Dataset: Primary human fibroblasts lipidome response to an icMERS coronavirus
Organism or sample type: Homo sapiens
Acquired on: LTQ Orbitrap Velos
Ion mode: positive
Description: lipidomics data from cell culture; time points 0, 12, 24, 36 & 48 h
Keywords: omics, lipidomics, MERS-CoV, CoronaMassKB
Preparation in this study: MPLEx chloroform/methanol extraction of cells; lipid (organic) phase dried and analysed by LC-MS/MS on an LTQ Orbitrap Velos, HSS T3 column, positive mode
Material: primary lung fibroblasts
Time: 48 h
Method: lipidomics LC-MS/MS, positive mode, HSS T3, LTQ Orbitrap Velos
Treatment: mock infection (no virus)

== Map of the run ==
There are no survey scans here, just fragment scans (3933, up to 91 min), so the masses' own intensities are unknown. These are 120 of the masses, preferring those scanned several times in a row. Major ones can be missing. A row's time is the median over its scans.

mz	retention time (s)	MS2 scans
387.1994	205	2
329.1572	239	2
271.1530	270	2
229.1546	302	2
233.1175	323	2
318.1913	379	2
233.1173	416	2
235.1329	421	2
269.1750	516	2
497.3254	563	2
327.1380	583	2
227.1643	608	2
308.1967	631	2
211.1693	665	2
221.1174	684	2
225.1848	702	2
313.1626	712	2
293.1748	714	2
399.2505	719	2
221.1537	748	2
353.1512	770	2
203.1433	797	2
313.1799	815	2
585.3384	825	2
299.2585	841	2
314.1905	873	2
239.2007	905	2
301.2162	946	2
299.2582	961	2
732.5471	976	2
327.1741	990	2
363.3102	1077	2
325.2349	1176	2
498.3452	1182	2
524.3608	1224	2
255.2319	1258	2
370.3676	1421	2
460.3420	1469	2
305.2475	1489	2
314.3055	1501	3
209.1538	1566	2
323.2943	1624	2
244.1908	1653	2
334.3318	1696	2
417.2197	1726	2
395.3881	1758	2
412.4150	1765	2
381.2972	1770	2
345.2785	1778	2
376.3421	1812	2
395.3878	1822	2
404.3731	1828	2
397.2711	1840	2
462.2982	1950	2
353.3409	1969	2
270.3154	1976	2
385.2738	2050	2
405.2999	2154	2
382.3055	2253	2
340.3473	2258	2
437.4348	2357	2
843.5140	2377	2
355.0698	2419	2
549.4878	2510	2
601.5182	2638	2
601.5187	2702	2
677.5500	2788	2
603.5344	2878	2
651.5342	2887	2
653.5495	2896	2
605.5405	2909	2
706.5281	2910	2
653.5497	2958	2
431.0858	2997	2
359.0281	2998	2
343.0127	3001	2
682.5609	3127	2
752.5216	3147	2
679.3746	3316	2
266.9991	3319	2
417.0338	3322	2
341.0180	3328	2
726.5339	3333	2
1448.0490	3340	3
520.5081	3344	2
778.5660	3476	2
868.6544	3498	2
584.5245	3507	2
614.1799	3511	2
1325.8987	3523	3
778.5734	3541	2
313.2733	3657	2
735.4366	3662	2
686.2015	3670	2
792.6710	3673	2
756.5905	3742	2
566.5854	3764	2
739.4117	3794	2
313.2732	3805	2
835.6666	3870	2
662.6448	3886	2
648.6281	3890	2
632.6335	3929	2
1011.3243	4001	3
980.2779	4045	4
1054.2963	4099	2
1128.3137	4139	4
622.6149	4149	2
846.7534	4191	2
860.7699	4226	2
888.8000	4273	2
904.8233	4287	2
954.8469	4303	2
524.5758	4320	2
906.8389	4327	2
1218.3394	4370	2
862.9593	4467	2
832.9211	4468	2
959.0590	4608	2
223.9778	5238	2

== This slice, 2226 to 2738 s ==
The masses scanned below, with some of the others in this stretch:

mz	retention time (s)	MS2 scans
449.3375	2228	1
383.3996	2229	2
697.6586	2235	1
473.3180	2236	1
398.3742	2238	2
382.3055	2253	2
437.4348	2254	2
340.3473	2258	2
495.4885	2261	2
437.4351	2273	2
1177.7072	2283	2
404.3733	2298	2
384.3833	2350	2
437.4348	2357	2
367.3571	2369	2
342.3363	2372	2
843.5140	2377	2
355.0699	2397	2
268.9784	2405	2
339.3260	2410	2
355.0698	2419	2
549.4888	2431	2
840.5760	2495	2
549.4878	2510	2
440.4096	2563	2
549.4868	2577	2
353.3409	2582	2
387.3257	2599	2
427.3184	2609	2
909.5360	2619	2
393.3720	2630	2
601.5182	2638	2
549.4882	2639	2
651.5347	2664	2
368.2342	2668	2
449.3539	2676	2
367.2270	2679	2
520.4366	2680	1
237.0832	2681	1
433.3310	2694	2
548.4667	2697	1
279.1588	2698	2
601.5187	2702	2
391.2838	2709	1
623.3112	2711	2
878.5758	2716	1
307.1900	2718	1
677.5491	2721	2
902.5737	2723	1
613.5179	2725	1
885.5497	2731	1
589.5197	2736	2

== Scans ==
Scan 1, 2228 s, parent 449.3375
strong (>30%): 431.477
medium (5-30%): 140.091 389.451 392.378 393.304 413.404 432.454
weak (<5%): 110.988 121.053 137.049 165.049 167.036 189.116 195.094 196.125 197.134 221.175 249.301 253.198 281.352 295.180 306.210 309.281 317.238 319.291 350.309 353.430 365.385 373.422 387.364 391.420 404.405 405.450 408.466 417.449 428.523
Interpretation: Tentative composition C26H45N2O4+. This scan alone may not settle the call. Some main peaks are unassigned, so the spectrum may be mixed.

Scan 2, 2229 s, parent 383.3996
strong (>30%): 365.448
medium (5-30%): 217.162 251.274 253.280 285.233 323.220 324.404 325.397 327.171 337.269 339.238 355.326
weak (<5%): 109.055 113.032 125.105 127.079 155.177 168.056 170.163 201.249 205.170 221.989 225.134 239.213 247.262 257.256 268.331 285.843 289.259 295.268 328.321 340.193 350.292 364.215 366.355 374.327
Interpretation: The ion is C24H51N2O+. This scan alone may not settle the call. Some main peaks are unassigned, so the spectrum may be mixed.

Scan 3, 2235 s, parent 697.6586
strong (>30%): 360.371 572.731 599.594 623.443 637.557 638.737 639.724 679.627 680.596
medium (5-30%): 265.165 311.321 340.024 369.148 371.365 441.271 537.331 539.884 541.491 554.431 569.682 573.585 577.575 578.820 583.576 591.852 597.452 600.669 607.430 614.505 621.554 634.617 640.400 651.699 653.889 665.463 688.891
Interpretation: Reads as inorganic or metal-containing ion.

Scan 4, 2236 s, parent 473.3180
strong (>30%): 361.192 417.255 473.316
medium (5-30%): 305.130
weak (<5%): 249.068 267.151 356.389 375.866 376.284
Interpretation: Likely formula C29H45O3P ([M+H]+, ion C29H46O3P+). Class: Benzene and substituted derivatives.
Annotated peaks: 473.316 C29H46O3P+ precursor; 417.255 C25H38O3P+ (C4H8 lost); 361.192 C21H30O3P+; 305.130 C17H22O3P+

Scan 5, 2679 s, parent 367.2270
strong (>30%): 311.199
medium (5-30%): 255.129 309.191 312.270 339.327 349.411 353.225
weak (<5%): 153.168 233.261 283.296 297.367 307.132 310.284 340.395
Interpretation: Tentative composition C24H31O3+.
Annotated peaks: 311.199 C21H27O2+ (C3H4O lost)

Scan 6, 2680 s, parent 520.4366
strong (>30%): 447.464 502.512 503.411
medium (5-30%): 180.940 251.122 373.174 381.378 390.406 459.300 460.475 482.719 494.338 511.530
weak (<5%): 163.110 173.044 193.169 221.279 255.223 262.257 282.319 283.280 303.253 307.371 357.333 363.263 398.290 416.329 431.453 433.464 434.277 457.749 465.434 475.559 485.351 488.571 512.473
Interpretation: Tentative composition C32H58NO4+.

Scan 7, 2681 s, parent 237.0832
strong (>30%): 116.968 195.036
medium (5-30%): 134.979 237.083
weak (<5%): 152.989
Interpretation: Reads as inorganic or metal-containing ion.

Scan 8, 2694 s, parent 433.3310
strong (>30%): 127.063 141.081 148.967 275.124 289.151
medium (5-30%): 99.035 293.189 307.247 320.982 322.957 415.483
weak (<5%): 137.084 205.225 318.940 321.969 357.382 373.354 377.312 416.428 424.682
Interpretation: Tentative composition C27H45O4+. This scan alone may not settle the call. Some main peaks are unassigned, so the spectrum may be mixed.

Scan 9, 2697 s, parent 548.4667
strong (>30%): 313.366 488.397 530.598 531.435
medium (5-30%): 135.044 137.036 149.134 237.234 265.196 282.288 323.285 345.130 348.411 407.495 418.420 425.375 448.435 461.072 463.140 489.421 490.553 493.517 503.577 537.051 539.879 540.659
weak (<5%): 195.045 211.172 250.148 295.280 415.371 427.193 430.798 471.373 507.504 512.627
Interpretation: Tentative composition C34H62NO4+. Some main peaks are unassigned, so the spectrum may be mixed.

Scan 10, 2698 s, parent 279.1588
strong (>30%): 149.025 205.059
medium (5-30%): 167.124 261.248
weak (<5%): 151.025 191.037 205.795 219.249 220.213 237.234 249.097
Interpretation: The ion is C16H23O4+. This scan alone may not settle the call. Some main peaks are unassigned, so the spectrum may be mixed.

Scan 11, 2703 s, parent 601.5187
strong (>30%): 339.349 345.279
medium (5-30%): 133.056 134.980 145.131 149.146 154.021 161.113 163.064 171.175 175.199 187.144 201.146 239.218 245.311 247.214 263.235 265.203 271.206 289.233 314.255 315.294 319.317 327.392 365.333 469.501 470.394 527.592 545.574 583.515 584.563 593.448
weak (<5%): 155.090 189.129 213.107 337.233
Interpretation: Tentative composition C39H69O4+. This scan alone may not settle the call.

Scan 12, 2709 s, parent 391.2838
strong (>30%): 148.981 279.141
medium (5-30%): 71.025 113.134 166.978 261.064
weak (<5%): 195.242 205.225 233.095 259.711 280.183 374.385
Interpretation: Tentative composition C24H39O4+. This scan alone may not settle the call. Some main peaks are unassigned, so the spectrum may be mixed.

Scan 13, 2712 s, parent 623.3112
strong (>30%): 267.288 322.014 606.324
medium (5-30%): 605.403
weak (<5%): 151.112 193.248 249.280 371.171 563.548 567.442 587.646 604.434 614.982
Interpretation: Tentative composition C38H43N2O6+. Some main peaks are unassigned, so the spectrum may be mixed.

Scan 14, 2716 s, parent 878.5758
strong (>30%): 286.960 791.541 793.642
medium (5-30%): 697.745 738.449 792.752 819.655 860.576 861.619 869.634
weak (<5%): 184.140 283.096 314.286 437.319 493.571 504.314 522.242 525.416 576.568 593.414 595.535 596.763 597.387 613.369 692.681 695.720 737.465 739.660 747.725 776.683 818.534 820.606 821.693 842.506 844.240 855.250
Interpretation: A weak lead: PI 36:3, C45H81O13P, [M+NH4]+. Another ion of the same compound would help confirm this.
Annotated peaks: 791.541 C42H80O11P+ (C3H5NO2 lost)

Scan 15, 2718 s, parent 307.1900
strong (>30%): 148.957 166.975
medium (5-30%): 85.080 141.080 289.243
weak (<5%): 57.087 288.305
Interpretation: The ion is C18H27O4+. This scan alone may not settle the call. Some main peaks are unassigned, so the spectrum may be mixed.

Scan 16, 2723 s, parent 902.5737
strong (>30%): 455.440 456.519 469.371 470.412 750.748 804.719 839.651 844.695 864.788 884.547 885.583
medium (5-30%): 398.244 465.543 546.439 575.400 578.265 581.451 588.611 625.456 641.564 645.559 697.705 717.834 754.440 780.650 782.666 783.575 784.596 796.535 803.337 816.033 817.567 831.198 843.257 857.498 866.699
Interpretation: Tentative composition C47H85NO13P+. This scan alone may not settle the call.

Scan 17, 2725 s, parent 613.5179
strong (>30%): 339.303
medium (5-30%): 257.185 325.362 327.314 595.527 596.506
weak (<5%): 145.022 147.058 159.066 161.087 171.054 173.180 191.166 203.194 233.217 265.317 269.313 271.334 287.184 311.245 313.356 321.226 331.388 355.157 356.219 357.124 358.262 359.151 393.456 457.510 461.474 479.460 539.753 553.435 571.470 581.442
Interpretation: Tentative composition C40H69O4+.
Annotated peaks: 339.303 C25H39+

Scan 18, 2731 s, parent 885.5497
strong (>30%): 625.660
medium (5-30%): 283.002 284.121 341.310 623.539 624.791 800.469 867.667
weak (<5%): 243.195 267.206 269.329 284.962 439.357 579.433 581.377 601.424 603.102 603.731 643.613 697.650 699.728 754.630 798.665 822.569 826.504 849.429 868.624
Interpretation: The ion is C47H82O13P+. This scan alone may not settle the call. Some main peaks are unassigned, so the spectrum may be mixed.

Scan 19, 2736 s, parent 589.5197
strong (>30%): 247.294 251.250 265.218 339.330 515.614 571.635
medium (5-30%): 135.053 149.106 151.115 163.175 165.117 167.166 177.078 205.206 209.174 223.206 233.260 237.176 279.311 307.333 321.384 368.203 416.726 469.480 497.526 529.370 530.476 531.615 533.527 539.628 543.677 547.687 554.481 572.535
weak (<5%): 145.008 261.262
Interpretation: The ion is C38H69O4+. This scan alone may not settle the call. Some main peaks are unassigned, so the spectrum may be mixed.

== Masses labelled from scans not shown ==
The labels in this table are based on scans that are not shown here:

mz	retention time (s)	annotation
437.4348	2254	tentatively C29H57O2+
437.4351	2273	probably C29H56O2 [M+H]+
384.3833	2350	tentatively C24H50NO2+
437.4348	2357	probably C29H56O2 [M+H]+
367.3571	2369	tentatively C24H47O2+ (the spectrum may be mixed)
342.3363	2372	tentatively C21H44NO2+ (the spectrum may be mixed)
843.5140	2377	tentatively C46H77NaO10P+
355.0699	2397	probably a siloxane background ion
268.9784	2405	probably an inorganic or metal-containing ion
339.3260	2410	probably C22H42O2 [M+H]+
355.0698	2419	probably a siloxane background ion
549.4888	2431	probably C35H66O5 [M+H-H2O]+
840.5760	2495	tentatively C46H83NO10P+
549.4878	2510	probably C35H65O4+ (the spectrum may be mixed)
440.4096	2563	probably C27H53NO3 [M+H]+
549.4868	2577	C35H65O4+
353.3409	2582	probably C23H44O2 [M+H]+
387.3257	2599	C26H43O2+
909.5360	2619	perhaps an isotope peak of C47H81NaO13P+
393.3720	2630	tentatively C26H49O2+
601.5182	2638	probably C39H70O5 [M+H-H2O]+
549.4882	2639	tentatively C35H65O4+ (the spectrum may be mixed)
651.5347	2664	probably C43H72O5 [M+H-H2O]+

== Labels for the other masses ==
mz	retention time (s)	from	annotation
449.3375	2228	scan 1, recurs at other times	tentatively C26H45N2O4+ (the spectrum may be mixed) (perhaps background, or a peak's tail)
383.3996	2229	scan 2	probably C24H51N2O+ (the spectrum may be mixed)
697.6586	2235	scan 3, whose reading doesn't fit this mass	no label
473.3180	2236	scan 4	probably C29H45O3P [M+H]+
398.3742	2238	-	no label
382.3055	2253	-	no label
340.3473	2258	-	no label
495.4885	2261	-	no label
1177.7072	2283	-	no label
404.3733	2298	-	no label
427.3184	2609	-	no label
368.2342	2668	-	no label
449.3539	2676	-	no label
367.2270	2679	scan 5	tentatively C24H31O3+
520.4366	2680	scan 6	tentatively C32H58NO4+
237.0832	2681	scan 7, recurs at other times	probably an inorganic or metal-containing ion (perhaps background, or a peak's tail)
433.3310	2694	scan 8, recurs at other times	tentatively C27H45O4+ (the spectrum may be mixed) (perhaps background, or a peak's tail)
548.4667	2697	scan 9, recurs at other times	tentatively C34H62NO4+ (the spectrum may be mixed) (perhaps background, or a peak's tail)
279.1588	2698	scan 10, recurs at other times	probably C16H23O4+ (the spectrum may be mixed) (perhaps background, or a peak's tail)
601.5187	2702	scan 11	tentatively C39H69O4+
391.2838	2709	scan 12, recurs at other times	tentatively C24H39O4+ (the spectrum may be mixed) (perhaps background, or a peak's tail)
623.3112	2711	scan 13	tentatively C38H43N2O6+ (the spectrum may be mixed)
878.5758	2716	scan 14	tentatively PI 36:3, C45H81O13P [M+NH4]+
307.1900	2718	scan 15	probably C18H27O4+ (the spectrum may be mixed)
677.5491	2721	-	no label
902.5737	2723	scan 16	tentatively C47H85NO13P+
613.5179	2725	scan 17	tentatively C40H69O4+
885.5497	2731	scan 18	probably C47H82O13P+ (the spectrum may be mixed)
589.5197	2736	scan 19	probably C38H69O4+ (the spectrum may be mixed)